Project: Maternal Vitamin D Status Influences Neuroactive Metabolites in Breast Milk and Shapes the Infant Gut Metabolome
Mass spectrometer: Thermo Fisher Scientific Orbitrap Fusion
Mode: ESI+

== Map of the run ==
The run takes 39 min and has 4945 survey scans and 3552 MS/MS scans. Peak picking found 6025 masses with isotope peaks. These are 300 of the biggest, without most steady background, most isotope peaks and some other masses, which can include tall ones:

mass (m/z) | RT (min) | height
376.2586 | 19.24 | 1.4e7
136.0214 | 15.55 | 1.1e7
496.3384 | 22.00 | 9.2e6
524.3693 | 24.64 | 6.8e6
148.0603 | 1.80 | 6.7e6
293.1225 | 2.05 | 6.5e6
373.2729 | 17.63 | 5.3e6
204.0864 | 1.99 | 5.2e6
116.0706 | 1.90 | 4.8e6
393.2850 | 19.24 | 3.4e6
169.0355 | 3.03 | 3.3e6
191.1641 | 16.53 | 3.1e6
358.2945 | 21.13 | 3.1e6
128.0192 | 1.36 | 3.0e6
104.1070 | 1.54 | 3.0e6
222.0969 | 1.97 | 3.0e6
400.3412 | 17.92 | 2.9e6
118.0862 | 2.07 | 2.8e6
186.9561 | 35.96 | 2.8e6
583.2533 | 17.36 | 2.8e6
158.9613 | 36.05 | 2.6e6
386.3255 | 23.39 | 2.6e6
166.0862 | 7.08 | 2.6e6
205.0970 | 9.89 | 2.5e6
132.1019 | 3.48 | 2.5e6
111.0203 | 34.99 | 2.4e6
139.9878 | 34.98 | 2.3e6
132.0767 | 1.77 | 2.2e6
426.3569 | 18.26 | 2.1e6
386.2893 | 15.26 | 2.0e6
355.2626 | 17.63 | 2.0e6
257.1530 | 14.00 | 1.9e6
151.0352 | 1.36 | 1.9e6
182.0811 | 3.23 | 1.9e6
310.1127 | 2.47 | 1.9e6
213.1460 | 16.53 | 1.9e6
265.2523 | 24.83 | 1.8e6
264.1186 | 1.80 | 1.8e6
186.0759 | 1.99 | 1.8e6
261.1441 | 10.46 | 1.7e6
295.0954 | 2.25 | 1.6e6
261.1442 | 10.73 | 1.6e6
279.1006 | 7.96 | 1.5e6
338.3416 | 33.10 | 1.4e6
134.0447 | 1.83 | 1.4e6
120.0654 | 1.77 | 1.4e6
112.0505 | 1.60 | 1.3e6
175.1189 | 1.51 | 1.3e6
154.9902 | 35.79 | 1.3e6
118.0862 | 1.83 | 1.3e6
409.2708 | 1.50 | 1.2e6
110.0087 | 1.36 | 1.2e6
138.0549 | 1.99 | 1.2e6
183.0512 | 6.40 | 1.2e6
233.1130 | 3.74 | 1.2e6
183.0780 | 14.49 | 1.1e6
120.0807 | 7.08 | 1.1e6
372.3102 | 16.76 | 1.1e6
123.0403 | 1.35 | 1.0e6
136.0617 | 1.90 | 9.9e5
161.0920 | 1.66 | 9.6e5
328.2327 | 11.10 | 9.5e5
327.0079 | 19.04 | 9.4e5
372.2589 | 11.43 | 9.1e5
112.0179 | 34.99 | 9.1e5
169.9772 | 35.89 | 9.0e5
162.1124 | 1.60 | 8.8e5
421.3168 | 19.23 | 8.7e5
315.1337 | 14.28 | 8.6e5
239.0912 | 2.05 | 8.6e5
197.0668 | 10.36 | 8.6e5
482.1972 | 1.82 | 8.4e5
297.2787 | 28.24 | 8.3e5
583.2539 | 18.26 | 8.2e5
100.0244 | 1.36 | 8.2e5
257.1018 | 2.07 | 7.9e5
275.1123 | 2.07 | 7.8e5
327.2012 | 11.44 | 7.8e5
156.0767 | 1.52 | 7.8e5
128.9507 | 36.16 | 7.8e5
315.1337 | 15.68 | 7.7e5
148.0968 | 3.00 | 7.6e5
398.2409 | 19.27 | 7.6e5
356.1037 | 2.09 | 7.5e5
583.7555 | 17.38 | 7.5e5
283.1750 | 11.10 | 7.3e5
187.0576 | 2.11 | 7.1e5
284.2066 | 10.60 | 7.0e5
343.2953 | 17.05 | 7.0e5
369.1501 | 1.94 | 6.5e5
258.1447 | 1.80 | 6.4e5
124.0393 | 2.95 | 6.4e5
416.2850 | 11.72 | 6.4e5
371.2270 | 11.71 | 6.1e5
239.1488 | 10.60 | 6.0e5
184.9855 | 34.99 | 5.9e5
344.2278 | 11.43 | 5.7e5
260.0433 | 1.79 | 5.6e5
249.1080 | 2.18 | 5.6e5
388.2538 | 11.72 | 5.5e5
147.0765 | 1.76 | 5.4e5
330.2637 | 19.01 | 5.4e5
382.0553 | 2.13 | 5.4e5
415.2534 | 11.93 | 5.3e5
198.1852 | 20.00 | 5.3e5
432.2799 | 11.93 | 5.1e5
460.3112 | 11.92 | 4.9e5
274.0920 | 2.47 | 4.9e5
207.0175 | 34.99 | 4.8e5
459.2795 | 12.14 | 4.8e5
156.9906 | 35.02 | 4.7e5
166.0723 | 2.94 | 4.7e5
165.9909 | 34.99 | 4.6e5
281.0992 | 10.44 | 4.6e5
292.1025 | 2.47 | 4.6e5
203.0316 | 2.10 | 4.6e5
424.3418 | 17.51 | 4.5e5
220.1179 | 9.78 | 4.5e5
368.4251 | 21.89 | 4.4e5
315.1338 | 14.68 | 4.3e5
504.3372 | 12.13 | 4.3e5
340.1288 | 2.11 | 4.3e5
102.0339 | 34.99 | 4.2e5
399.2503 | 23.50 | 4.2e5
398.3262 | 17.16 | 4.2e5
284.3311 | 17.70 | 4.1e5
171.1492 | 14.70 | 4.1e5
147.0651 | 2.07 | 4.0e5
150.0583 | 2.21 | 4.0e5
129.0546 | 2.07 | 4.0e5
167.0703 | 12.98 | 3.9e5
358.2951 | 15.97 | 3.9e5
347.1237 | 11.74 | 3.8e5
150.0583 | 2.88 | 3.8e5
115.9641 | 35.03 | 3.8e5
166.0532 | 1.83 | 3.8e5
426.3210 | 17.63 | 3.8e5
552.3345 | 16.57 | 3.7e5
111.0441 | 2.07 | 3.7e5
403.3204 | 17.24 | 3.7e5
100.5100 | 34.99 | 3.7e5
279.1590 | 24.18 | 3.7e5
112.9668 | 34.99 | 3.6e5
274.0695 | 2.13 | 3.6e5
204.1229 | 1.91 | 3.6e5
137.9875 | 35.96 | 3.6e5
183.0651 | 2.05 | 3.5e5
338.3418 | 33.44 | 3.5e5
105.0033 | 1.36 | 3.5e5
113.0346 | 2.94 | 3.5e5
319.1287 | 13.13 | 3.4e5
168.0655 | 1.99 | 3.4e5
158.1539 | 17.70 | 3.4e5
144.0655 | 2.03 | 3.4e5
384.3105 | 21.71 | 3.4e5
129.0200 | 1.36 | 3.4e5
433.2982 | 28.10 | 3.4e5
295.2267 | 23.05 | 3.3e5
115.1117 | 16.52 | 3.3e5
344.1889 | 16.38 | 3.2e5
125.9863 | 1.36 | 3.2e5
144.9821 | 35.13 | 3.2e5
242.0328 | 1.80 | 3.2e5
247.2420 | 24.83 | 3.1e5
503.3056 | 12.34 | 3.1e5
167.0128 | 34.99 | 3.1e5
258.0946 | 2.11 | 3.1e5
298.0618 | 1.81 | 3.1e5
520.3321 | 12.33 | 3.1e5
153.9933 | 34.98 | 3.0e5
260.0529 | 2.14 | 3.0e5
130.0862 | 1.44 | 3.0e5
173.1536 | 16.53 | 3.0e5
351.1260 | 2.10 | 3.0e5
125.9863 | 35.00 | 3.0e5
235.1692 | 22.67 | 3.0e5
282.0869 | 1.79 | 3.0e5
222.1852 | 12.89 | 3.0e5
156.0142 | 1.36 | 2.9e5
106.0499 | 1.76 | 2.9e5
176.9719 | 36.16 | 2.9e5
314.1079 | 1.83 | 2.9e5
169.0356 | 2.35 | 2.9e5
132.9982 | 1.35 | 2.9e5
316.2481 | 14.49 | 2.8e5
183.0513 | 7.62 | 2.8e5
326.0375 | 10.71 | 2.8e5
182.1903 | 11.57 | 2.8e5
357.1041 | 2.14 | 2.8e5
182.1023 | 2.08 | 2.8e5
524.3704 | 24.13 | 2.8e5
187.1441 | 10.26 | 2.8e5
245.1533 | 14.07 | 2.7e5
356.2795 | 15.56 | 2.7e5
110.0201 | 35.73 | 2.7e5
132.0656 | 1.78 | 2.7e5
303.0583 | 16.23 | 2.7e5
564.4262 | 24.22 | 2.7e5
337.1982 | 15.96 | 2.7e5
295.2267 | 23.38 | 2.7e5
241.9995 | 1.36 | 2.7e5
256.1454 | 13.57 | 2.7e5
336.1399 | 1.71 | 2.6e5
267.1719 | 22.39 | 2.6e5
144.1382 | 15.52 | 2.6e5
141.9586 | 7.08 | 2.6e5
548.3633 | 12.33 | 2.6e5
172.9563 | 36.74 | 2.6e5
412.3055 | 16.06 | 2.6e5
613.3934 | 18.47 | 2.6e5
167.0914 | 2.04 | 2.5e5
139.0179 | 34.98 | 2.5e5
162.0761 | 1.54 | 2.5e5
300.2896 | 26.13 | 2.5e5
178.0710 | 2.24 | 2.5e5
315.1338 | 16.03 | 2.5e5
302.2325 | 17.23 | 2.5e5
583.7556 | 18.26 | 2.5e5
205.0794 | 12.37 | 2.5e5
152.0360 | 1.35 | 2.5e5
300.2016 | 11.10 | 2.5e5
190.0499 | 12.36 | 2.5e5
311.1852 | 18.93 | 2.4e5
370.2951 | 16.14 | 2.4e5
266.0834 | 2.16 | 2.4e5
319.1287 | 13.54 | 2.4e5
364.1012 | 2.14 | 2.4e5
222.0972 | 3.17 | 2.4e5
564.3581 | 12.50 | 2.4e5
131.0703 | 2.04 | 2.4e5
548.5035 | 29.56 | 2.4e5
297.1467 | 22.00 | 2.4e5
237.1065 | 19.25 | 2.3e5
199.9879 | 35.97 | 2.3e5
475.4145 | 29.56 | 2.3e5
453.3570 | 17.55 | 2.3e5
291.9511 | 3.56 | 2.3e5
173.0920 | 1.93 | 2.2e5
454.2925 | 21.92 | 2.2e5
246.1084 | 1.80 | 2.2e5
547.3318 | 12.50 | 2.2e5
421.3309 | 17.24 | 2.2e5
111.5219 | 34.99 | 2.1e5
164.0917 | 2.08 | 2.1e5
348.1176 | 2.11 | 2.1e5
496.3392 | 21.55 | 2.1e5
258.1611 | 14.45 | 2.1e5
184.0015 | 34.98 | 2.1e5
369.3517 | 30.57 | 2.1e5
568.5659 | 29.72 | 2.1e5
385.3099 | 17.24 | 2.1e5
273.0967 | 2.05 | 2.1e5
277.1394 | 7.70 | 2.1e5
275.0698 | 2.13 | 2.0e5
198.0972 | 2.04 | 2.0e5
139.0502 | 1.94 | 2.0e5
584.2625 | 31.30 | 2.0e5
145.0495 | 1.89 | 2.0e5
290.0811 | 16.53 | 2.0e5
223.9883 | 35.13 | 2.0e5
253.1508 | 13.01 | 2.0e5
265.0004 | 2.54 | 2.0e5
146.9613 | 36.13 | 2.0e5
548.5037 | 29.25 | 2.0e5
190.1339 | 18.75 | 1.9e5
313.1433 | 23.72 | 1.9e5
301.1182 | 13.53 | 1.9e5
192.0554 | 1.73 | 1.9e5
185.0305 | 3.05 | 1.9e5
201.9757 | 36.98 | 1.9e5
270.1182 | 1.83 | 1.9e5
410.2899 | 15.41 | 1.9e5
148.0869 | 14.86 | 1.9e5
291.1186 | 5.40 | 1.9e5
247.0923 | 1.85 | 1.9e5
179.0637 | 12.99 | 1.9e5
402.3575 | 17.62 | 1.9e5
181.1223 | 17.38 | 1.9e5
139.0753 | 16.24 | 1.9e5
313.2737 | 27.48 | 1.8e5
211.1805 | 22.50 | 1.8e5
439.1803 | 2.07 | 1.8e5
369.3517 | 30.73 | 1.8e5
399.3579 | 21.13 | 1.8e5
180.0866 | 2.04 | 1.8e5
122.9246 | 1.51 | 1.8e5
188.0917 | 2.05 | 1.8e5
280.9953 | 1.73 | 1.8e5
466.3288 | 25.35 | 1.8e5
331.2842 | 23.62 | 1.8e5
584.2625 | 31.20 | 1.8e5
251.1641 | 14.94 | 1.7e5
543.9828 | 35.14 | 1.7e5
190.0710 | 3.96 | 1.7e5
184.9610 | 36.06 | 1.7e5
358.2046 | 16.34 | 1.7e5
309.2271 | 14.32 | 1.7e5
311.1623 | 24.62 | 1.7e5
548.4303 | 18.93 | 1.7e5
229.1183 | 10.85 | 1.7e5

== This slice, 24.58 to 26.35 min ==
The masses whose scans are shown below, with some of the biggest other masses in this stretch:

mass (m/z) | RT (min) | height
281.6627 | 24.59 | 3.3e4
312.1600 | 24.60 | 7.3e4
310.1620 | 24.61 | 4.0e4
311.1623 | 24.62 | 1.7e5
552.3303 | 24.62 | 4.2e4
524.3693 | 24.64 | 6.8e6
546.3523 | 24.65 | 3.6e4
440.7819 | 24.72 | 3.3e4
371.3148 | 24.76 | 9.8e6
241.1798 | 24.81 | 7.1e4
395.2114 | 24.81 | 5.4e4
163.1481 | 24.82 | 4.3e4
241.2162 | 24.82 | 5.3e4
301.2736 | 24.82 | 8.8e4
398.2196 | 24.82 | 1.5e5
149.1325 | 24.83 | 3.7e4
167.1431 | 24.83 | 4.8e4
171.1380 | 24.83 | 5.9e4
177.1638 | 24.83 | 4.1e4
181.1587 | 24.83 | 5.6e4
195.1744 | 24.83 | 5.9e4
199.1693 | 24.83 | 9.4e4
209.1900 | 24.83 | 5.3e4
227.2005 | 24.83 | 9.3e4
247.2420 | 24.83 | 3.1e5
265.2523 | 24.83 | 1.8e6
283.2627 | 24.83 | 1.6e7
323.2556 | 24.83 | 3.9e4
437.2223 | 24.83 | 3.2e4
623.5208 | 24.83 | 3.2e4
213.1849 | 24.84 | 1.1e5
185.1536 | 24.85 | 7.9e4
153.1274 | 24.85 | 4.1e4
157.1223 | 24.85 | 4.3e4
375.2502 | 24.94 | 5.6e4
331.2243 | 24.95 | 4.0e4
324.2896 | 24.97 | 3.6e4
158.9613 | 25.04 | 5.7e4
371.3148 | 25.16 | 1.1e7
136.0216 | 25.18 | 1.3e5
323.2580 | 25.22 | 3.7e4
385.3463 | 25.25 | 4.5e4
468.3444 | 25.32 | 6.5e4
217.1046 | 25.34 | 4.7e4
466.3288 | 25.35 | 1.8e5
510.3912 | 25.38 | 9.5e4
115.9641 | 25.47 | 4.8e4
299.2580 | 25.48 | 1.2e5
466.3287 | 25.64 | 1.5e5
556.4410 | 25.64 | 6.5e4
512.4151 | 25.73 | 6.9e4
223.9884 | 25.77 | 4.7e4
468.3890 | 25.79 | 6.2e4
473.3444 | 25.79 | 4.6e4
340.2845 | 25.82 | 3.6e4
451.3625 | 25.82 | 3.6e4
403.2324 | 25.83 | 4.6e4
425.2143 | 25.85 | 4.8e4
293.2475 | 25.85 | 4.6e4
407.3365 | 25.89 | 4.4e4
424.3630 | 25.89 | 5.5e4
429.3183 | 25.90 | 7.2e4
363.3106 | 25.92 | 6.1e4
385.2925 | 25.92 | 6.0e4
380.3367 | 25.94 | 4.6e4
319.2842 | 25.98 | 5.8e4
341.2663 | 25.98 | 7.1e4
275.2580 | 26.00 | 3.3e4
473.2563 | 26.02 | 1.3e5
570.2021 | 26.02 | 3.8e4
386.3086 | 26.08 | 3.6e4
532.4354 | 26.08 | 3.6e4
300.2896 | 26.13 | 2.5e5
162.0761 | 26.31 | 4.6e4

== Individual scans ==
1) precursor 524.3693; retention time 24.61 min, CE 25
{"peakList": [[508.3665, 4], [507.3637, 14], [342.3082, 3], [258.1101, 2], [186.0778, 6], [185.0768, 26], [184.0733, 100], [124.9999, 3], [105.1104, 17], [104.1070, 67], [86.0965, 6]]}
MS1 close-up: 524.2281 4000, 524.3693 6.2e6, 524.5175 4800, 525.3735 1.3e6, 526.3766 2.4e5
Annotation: Fragments are those of a lysophosphatidylcholine. Mass fits LPC 18:0, C26H54NO7P, as [M+H]+.
Assigned peaks:
184.0733 = C5H15NO4P+
104.1070 = C5H14NO+
86.0965 = C5H12N+

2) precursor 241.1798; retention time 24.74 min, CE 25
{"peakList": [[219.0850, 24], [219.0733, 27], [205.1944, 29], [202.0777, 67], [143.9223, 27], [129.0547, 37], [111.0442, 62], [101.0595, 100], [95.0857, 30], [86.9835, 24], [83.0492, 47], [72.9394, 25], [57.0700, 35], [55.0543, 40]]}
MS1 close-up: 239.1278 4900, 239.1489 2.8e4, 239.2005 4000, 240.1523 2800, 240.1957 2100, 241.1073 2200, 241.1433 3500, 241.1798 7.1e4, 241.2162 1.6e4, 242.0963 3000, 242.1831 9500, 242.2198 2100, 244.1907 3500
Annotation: Composition C14H25O3+; not identified further.
Assigned peaks:
129.0547 = C6H9O3+
111.0442 = C6H7O2+
101.0595 = C5H9O2+
95.0857 = C7H11+
83.0492 = C5H7O+
57.0700 = C4H9+
55.0543 = C4H7+

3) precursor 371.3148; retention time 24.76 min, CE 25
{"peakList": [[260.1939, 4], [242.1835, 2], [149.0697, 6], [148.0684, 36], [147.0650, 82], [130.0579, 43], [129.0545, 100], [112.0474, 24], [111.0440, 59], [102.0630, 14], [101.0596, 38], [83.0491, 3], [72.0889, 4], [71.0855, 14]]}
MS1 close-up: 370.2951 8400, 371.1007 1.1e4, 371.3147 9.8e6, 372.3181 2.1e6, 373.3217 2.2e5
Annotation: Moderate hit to Di(2-ethylhexyl) adipate, CCC(CCCC)COC(=O)CCCCC(=O)OCC(CC)CCCC; C22H42O4 as [M+H]+. The formula is firmer than the structure.
Assigned peaks:
147.0650 = C6H11O4+
129.0545 = C6H9O3+
111.0440 = C6H7O2+
101.0596 = C5H9O2+
83.0491 = C5H7O+
71.0855 = C5H11+

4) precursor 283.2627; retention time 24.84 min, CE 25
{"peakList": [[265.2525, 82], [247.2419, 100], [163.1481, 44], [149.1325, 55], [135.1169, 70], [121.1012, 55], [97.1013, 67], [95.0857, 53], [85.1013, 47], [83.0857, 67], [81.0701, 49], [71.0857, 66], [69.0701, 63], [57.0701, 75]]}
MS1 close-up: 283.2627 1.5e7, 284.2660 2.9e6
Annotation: Composition C18H35O2+; not identified further.
Assigned peaks:
265.2525 = C18H33O+ loss of H2O
247.2419 = C18H31+ loss of 2 H2O
149.1325 = C11H17+
135.1169 = C10H15+
121.1012 = C9H13+
97.1013 = C7H13+
95.0857 = C7H11+
85.1013 = C6H13+
83.0857 = C6H11+
81.0701 = C6H9+
71.0857 = C5H11+
69.0701 = C5H9+
57.0701 = C4H9+

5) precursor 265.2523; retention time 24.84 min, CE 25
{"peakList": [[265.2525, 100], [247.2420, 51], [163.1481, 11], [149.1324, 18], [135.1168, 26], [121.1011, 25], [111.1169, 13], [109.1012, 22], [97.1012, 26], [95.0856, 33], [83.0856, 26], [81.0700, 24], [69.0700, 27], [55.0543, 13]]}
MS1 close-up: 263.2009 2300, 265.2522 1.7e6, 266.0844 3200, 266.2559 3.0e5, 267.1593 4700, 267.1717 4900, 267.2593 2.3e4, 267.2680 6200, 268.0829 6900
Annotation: Elutes with scan 4, and the two masses fit one molecule, C18H34O2, as [M+H]+ there and [M+H-H2O]+ here. That would make the ion C18H33O+.
Assigned peaks:
265.2525 = precursor
247.2420 = C18H31+ loss of H2O
163.1481 = C12H19+
149.1324 = C11H17+
135.1168 = C10H15+
121.1011 = C9H13+
111.1169 = C8H15+
109.1012 = C8H13+
97.1012 = C7H13+
95.0856 = C7H11+
83.0856 = C6H11+
81.0700 = C6H9+
69.0700 = C5H9+
55.0543 = C4H7+

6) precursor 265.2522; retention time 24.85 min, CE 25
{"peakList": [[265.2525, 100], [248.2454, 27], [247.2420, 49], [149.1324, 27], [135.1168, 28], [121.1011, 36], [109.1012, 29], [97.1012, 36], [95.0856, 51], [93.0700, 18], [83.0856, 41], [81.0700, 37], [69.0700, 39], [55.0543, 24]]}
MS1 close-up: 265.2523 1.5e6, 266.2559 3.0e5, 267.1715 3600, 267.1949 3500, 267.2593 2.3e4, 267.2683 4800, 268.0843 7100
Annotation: Appears at about the same time as scan 4, and together they fit one molecule, C18H34O2, as [M+H]+ there and [M+H-H2O]+ here. So this ion is probably C18H33O+.
Assigned peaks:
265.2525 = precursor
247.2420 = C18H31+ loss of H2O
149.1324 = C11H17+
135.1168 = C10H15+
121.1011 = C9H13+
109.1012 = C8H13+
97.1012 = C7H13+
95.0856 = C7H11+
93.0700 = C7H9+
83.0856 = C6H11+
81.0700 = C6H9+
69.0700 = C5H9+
55.0543 = C4H7+

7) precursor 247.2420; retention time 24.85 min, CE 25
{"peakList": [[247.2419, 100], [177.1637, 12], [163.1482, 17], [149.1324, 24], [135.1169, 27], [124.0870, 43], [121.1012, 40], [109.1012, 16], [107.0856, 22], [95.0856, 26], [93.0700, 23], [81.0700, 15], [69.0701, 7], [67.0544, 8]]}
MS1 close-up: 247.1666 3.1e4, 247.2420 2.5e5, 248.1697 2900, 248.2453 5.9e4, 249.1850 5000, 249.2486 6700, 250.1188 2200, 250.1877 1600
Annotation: Comes out with scan 4, and the two masses fit one molecule, C18H34O2, as [M+H]+ there and [M+H-2H2O]+ here. That would make the ion C18H31+.
Assigned peaks:
247.2419 = precursor
177.1637 = C13H21+ loss of C5H10
163.1482 = C12H19+ loss of C6H12
149.1324 = C11H17+ loss of C7H14
135.1169 = C10H15+
121.1012 = C9H13+
109.1012 = C8H13+
107.0856 = C8H11+
95.0856 = C7H11+
93.0700 = C7H9+
81.0700 = C6H9+
69.0701 = C5H9+
67.0544 = C5H7+

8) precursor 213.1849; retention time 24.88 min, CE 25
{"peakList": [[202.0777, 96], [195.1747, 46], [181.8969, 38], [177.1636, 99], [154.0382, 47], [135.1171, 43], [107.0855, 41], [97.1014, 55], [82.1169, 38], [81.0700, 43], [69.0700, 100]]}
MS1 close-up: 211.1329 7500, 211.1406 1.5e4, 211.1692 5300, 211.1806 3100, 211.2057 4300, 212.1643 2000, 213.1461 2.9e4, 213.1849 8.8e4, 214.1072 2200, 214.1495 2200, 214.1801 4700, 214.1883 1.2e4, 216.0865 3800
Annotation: Composition C13H25O2+; not identified further.
Assigned peaks:
195.1747 = C13H23O+ loss of H2O
177.1636 = C13H21+ loss of 2 H2O
135.1171 = C10H15+
107.0855 = C8H11+
97.1014 = C7H13+
81.0700 = C6H9+
69.0700 = C5H9+
Chance of each structure for C13H24O2 [M+H]+:
16% 5-methyl-5-octyloxolan-2-one, CCCCCCCCC1(C)CCC(=O)O1
12% delta-Tridecalactone, CCCCCCCCC1CCCC(=O)O1
6% 7-Butyl-2-methyl-1,6-dioxaspiro[4.5]decane, CCCCC1CCCC2(CCC(C)O2)O1
66% other

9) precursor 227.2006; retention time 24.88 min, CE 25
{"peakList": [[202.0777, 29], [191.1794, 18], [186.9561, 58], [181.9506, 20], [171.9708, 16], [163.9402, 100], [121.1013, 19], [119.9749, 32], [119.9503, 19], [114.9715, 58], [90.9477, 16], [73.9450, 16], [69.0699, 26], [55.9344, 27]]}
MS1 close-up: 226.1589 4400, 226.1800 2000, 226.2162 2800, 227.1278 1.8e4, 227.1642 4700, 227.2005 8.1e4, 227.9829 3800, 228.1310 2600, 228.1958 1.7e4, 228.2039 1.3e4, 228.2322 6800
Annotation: Tentative composition C14H27O2+. Much of the strong signal is not assigned to this ion.

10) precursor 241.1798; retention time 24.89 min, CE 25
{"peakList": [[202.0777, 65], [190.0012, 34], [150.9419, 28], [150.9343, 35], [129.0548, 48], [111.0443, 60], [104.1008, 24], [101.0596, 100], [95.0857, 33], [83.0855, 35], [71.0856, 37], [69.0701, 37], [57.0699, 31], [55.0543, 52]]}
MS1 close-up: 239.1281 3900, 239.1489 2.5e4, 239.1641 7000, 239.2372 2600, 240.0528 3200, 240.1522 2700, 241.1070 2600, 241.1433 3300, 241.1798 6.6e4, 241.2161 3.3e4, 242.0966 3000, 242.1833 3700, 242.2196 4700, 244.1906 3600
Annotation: Composition C14H25O3+; not identified further.
Assigned peaks:
129.0548 = C6H9O3+
111.0443 = C6H7O2+
101.0596 = C5H9O2+
95.0857 = C7H11+
83.0855 = C6H11+
71.0856 = C5H11+
69.0701 = C5H9+
57.0699 = C4H9+
55.0543 = C4H7+

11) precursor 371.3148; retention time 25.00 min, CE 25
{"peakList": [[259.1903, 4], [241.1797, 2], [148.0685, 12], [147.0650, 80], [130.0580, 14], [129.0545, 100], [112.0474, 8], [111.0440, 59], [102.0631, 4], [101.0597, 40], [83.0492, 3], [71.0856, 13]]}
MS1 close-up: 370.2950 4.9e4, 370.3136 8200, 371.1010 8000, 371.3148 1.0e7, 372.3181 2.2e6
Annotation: Putatively Di(2-ethylhexyl) adipate (C22H42O4, [M+H]+): CCCCC(CC)COC(=O)CCCCC(=O)OCC(CC)CCCC.
Assigned peaks:
259.1903 = C14H27O4+ (piece *OC(=O)CCCCC(=O)OCC(CC)CCCC)
241.1797 = C14H25O3+ (piece *C(=O)CCCCC(=O)OCC(CC)CCCC)
147.0650 = C6H11O4+
129.0545 = C6H9O3+
111.0440 = C6H7O2+
101.0597 = C5H9O2+
83.0492 = C5H7O+
71.0856 = C5H11+

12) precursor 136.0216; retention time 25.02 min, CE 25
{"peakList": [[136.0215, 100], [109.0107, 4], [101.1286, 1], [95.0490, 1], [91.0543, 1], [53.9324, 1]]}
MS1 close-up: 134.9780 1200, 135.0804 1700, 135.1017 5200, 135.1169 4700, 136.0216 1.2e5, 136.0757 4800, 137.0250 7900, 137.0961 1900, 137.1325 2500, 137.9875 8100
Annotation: Composition C7H6NS+; not identified further.
Assigned peaks:
136.0215 = precursor
109.0107 = C6H5S+ loss of HCN

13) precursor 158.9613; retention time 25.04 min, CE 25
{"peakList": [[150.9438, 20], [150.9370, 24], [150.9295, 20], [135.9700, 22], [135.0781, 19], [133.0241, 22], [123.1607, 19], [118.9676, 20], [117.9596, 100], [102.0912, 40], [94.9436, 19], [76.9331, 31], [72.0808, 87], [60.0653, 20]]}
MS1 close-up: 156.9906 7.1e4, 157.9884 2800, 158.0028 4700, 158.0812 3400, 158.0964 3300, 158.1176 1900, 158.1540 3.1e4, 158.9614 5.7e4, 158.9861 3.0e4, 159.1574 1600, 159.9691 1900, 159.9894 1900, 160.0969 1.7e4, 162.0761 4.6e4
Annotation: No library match. No formula scored well.

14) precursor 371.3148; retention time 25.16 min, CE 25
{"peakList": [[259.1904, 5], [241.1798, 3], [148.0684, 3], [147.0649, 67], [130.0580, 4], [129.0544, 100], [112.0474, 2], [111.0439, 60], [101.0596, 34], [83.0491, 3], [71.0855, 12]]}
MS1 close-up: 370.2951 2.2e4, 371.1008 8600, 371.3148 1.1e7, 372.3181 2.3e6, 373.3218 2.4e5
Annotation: Putatively Di(2-ethylhexyl) adipate (C22H42O4, [M+H]+): CCCCC(CC)COC(=O)CCCCC(=O)OCC(CC)CCCC.
Assigned peaks:
259.1904 = C14H27O4+ (piece *OC(=O)CCCCC(=O)OCC(CC)CCCC)
241.1798 = C14H25O3+ (piece *C(=O)CCCCC(=O)OCC(CC)CCCC)
147.0649 = C6H11O4+
129.0544 = C6H9O3+
111.0439 = C6H7O2+
101.0596 = C5H9O2+
83.0491 = C5H7O+
71.0855 = C5H11+

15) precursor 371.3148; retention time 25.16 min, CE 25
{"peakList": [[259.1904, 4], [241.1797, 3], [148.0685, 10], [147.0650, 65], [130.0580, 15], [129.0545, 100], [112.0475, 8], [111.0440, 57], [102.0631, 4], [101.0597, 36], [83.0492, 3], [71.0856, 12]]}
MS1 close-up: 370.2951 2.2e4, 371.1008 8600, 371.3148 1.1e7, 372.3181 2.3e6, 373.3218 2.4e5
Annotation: [M+H]+ of Di(2-ethylhexyl) adipate (C22H42O4); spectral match. CCCCC(CC)COC(=O)CCCCC(=O)OCC(CC)CCCC. (Fatty Acyls).
Assigned peaks:
259.1904 = C14H27O4+ (piece *OC(=O)CCCCC(=O)OCC(CC)CCCC)
241.1797 = C14H25O3+ (piece *C(=O)CCCCC(=O)OCC(CC)CCCC)
147.0650 = C6H11O4+
129.0545 = C6H9O3+
111.0440 = C6H7O2+
101.0597 = C5H9O2+
83.0492 = C5H7O+
71.0856 = C5H11+

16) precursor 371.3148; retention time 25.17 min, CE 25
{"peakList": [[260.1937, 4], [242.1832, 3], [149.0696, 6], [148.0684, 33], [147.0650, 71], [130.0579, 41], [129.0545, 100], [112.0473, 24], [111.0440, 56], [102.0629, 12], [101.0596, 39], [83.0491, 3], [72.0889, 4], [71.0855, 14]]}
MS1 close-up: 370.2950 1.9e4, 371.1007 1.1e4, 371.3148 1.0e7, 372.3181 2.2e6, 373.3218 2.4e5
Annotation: Tentative: Di(2-ethylhexyl) adipate (C22H42O4, [M+H]+), CCCCC(CC)COC(=O)CCCCC(=O)OCC(CC)CCCC, or a close isomer. Compound class: Lipids and lipid-like molecules / Fatty Acyls.
Assigned peaks:
147.0650 = C6H11O4+
129.0545 = C6H9O3+
111.0440 = C6H7O2+
101.0596 = C5H9O2+
83.0491 = C5H7O+
71.0855 = C5H11+

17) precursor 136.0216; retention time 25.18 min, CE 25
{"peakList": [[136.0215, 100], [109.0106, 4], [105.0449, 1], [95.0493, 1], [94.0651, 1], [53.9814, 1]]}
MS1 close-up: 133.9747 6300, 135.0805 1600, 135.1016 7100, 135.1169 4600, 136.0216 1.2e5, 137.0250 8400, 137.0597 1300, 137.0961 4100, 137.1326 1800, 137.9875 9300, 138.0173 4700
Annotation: Composition C7H6NS+; not identified further.
Assigned peaks:
136.0215 = precursor
109.0106 = C6H5S+ loss of HCN

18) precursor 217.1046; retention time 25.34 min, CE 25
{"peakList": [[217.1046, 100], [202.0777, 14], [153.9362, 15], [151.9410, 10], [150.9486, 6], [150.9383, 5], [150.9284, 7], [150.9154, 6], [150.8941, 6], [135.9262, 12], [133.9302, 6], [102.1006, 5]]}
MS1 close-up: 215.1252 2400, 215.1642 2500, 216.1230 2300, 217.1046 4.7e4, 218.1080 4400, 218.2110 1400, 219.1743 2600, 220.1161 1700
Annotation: Likely inorganic or metal-containing ion.

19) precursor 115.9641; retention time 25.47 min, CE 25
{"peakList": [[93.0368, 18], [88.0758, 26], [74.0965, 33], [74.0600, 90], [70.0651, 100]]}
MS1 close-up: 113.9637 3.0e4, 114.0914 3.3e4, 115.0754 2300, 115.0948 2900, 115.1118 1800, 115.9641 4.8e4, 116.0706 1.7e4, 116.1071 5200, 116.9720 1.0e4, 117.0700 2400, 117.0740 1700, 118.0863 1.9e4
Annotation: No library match. No formula scored well.

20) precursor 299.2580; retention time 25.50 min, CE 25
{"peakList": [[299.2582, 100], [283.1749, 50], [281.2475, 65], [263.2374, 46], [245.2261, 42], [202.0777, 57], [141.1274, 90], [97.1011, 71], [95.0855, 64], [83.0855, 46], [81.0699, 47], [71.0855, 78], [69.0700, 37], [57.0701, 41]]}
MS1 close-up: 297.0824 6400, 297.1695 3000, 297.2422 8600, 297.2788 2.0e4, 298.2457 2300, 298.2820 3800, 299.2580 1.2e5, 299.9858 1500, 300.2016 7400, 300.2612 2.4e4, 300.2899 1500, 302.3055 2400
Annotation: Composition C18H35O3+; not identified further.
Assigned peaks:
299.2582 = precursor
281.2475 = C18H33O2+ loss of H2O
263.2374 = C18H31O+ loss of 2 H2O
245.2261 = C18H29+ loss of 3 H2O
141.1274 = C9H17O+
97.1011 = C7H13+
95.0855 = C7H11+
83.0855 = C6H11+
81.0699 = C6H9+
71.0855 = C5H11+
69.0700 = C5H9+
57.0701 = C4H9+

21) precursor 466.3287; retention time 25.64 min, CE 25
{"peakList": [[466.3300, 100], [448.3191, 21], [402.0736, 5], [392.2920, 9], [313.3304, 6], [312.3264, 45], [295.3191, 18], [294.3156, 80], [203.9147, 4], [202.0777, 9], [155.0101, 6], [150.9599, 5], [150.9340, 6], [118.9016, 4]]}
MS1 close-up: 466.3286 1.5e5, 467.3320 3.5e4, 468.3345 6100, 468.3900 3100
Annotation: C23H49NO6P+; most likely C23H48NO6P as [M+H]+. No structure assigned. Likely class: Glycerophospholipids.
Assigned peaks:
466.3300 = precursor
448.3191 = C23H47NO5P+ loss of H2O
392.2920 = C20H43NO4P+ loss of C3H6O2
312.3264 = C20H42NO+
294.3156 = C20H40N+
155.0101 = C3H8O5P+
Chance of each structure for C23H48NO6P [M+H]+:
9% CCCCCCCCC=CCCCCCCCCNCCOP(=O)(O)OCC(O)CO (in silico)
91% other

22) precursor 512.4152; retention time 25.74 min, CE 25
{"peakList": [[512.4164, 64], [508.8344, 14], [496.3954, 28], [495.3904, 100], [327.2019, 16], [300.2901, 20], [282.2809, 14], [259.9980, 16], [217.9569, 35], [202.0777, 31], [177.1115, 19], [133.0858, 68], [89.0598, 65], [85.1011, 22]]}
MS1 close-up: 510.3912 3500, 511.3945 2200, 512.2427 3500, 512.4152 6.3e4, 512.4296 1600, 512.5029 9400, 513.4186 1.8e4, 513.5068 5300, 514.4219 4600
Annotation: Tentatively Dodecylheptaglycol, CCCCCCCCCCCCOCCOCCOCCOCCOCCOCCOCCO or a related isomer (C26H54O8, [M+NH4]+). Likely class: Organooxygen compounds. This scan alone may not settle the call.
Assigned peaks:
512.4164 = precursor
495.3904 = C26H55O8+ loss of NH3
327.2019 = C14H31O8+
177.1115 = C8H17O4+
133.0858 = C6H13O3+
89.0598 = C4H9O2+
85.1011 = C6H13+

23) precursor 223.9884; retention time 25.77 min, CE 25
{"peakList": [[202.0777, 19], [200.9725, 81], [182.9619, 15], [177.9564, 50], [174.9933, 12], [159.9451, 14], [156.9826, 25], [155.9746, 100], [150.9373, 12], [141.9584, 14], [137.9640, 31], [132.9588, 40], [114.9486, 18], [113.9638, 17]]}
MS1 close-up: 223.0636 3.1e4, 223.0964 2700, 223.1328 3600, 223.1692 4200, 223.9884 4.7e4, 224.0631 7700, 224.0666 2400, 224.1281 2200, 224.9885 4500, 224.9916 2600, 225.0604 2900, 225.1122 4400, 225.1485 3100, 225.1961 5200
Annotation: Likely inorganic or metal-containing ion.

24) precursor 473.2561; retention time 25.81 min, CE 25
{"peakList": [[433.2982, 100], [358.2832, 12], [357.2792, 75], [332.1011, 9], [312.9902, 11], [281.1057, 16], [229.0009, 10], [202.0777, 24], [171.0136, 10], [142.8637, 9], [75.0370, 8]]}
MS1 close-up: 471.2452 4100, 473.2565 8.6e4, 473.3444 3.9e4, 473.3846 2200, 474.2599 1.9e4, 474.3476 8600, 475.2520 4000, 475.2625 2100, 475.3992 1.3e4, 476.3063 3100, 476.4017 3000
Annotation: Composition C24H41O7S+; not identified further.

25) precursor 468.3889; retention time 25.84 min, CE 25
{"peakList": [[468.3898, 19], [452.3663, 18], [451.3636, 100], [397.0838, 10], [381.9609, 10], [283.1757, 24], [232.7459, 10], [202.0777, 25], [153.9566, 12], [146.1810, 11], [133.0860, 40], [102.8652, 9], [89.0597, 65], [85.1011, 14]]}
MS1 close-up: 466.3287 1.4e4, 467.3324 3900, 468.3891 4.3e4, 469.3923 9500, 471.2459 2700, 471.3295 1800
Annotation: Tentatively Hexaethylene glycol monododecyl ether, CCCCCCCCCCCCOCCOCCOCCOCCOCCOCCO or a related isomer (C24H50O7, [M+NH4]+).
Assigned peaks:
468.3898 = precursor
451.3636 = C24H51O7+ loss of NH3
283.1757 = C12H27O7+
85.1011 = C6H13+

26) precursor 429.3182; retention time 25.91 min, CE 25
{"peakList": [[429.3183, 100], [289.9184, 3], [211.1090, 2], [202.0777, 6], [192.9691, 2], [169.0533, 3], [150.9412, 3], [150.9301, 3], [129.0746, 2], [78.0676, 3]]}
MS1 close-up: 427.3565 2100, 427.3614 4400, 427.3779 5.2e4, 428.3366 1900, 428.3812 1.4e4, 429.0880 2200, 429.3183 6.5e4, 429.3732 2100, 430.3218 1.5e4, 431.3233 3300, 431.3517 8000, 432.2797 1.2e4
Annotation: Composition C22H46NaO6+; not identified further. This ion alone may not settle the call.

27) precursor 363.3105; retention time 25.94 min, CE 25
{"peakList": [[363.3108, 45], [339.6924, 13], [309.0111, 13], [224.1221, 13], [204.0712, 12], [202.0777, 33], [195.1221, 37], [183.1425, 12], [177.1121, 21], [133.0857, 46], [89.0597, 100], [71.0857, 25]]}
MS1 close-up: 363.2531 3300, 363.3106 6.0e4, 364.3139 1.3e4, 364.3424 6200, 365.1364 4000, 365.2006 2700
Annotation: C20H43O5+; most likely C20H42O5 as [M+H]+. No structure assigned. Likely class: Organooxygen compounds.
Assigned peaks:
363.3108 = precursor
195.1221 = C8H19O5+
71.0857 = C5H11+

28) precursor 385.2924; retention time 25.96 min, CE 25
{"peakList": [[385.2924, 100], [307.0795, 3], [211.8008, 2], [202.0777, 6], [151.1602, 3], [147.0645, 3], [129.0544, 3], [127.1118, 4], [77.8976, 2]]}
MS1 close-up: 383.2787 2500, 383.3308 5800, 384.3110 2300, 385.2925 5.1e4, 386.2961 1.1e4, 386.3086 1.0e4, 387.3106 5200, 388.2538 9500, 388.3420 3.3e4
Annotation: Elutes with scan 27, and the two masses fit one molecule, C20H42O5, as [M+H]+ there and [M+Na]+ here. That would make the ion C20H42NaO5+.

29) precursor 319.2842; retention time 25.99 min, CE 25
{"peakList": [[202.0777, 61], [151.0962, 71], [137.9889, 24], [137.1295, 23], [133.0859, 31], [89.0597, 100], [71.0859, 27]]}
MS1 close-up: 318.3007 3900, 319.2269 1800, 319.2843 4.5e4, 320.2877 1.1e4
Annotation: C18H39O4+; most likely C18H38O4 as [M+H]+. No structure assigned. Likely class: Organooxygen compounds.
Assigned peaks:
151.0962 = C6H15O4+
71.0859 = C5H11+

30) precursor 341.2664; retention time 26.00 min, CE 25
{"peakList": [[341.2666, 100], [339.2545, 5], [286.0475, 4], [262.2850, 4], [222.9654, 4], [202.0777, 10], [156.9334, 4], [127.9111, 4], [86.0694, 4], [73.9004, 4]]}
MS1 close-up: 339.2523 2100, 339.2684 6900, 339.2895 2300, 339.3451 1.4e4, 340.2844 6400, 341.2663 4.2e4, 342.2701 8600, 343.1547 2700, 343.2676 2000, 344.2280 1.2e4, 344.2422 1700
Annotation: Appears at about the same time as scan 29, and the two masses fit one molecule, C18H38O4, as [M+H]+ there and [M+Na]+ here. That would make the ion C18H38NaO4+.

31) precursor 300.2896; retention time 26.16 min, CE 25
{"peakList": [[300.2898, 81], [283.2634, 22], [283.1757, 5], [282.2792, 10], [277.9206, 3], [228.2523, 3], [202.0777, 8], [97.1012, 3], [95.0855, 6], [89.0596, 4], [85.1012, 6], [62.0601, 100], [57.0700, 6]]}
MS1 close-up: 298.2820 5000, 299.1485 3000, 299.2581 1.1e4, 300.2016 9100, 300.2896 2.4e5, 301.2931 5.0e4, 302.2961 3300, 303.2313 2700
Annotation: Palmitoylethanolamide, C18H37NO2, [M+H]+, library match (level 2). SMILES CCCCCCCCCCCCCCCC(=O)NCCO Chain isomers are possible. Compound class: Organic acids and derivatives / Carboximidic acids and derivatives.
Assigned peaks:
300.2898 = precursor
283.2634 = C18H35O2+ loss of NH3
282.2792 = C18H36NO+ loss of H2O
97.1012 = C7H13+
95.0855 = C7H11+
85.1012 = C6H13+
62.0601 = C2H8NO+
57.0700 = C4H9+

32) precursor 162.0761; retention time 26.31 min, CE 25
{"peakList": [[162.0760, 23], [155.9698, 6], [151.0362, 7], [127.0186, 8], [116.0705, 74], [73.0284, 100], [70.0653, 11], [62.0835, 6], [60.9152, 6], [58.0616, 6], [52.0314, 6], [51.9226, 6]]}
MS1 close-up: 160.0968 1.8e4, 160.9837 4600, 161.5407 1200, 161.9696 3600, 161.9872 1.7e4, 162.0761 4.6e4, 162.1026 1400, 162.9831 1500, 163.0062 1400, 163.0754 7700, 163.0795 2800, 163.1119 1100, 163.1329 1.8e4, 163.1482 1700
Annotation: Composition C6H12NO4+; not identified further.
Assigned peaks:
162.0760 = precursor
116.0705 = C5H10NO2+ loss of CH2O2
73.0284 = C3H5O2+ loss of C3H7NO2
70.0653 = C4H8N+ loss of C2H4O4

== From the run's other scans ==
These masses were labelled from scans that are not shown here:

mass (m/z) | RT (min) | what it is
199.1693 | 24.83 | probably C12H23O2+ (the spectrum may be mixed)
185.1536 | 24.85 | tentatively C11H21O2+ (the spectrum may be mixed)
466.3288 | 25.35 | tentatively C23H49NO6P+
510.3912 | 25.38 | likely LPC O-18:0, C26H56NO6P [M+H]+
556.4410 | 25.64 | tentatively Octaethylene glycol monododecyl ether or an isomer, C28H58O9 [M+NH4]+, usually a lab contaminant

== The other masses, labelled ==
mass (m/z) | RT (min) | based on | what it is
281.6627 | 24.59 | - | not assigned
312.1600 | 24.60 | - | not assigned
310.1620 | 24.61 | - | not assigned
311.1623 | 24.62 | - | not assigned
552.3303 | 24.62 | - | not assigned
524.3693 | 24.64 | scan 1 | LPC 18:0, C26H54NO7P [M+H]+
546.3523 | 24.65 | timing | probably [M+Na]+ of the molecule that gives 524.3693 (LPC 18:0)
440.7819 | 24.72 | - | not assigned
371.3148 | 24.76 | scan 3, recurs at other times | tentatively Di(2-ethylhexyl) adipate or an isomer, C22H42O4 [M+H]+, usually a lab contaminant (perhaps background, or a peak's tail)
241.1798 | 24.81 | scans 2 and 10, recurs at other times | C14H25O3+ (perhaps background, or a peak's tail)
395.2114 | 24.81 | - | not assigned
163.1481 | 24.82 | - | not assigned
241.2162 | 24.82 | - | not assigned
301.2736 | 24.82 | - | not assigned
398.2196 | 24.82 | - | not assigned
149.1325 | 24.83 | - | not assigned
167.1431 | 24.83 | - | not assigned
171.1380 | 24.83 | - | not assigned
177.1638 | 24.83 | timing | probably [M+H-2H2O]+ of the molecule that gives 213.1849 (C13H24O2)
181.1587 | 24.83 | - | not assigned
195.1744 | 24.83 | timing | probably [M+H-H2O]+ of the molecule that gives 213.1849 (C13H24O2)
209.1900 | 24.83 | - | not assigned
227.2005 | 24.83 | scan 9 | tentatively C14H27O2+ (the spectrum may be mixed)
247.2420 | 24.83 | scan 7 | C18H31+
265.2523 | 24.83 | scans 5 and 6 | C18H33O+
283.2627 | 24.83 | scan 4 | C18H35O2+
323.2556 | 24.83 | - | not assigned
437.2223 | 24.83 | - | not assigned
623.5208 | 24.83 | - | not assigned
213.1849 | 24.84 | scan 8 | C13H25O2+, which with 195.1744 and 177.1638 fits [M+H]+ of C13H24O2
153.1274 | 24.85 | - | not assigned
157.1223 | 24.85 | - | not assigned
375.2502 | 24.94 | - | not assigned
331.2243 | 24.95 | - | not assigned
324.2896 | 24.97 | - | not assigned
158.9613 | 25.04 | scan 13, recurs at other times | not assigned (perhaps background, or a peak's tail)
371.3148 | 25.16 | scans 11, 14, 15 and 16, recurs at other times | putatively Di(2-ethylhexyl) adipate, C22H42O4 [M+H]+, usually a lab contaminant (perhaps background, or a peak's tail)
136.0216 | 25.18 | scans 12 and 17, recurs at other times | C7H6NS+ (perhaps background, or a peak's tail)
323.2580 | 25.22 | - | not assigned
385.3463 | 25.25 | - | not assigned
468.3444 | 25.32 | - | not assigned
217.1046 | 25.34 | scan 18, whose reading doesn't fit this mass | not assigned
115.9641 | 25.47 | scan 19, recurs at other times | not assigned (perhaps background, or a peak's tail)
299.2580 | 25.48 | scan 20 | C18H35O3+
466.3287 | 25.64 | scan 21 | probably C23H48NO6P [M+H]+
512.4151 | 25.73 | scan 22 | tentatively Dodecylheptaglycol or an isomer, C26H54O8 [M+NH4]+, usually a lab contaminant
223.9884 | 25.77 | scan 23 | probably an inorganic or metal-containing ion
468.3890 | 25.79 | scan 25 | tentatively Hexaethylene glycol monododecyl ether or an isomer, C24H50O7 [M+NH4]+, usually a lab contaminant
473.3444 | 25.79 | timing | probably [M+Na]+ of the molecule that gives 468.3890 (tentatively Hexaethylene glycol monododecyl ether or an isomer), usually a lab contaminant
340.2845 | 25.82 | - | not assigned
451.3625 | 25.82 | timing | probably [M+H]+ of the molecule that gives 468.3890 (tentatively Hexaethylene glycol monododecyl ether or an isomer), usually a lab contaminant
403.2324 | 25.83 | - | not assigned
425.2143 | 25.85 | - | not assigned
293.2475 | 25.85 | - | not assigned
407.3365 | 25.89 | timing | probably [M+H]+ of the molecule that gives 429.3183 (C22H46O6)
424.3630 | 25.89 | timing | probably [M+NH4]+ of the molecule that gives 429.3183 (C22H46O6)
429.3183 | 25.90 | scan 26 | probably C22H46NaO6+, which with 407.3365 and 424.3630 fits [M+Na]+ of C22H46O6
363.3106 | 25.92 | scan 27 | probably C20H42O5 [M+H]+, in a PEG-type series, so probably a contaminant
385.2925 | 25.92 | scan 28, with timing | probably [M+Na]+ of the molecule that gives 363.3106 (C20H42O5), in a PEG-type series, so probably a contaminant
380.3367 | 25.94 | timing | probably [M+NH4]+ of the molecule that gives 363.3106 (C20H42O5), in a PEG-type series, so probably a contaminant
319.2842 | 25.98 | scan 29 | probably C18H38O4 [M+H]+, in a PEG-type series, so probably a contaminant
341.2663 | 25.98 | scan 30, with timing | probably [M+Na]+ of the molecule that gives 319.2842 (C18H38O4), in a PEG-type series, so probably a contaminant
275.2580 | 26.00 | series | probably a PEG-type polymer or detergent, one of a series with steps of C2H4O
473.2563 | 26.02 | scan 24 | probably C24H41O7S+
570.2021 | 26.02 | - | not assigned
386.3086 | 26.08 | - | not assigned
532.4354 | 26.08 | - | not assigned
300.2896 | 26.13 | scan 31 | putatively Palmitoylethanolamide or an isomer, C18H37NO2 [M+H]+
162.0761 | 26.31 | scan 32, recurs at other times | C6H12NO4+ (perhaps background, or a peak's tail)

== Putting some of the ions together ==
- At 24.64 min, 2 masses probably come from one molecule, LPC 18:0 (C26H54NO7P): 524.3693 [M+H]+ and 546.3523 [M+Na]+.
- At 24.84 min, 3 masses probably come from one molecule, C13H24O2: 213.1849 [M+H]+, 195.1744 [M+H-H2O]+ and 177.1638 [M+H-2H2O]+.
- At 25.79 min, 3 masses probably come from one molecule, tentatively Hexaethylene glycol monododecyl ether or an isomer (C24H50O7), usually a lab contaminant: 468.3890 [M+NH4]+, 451.3625 [M+H]+ and 473.3444 [M+Na]+.
- At 25.90 min, 3 masses probably come from one molecule, C22H46O6: 429.3183 [M+Na]+, 407.3365 [M+H]+ and 424.3630 [M+NH4]+.
- At 25.92 min, 3 masses probably come from one molecule, C20H42O5, in a PEG-type series, so probably a contaminant: 363.3106 [M+H]+, 385.2925 [M+Na]+ and 380.3367 [M+NH4]+.
- At 25.98 min, 2 masses probably come from one molecule, C18H38O4, in a PEG-type series, so probably a contaminant: 319.2842 [M+H]+ and 341.2663 [M+Na]+.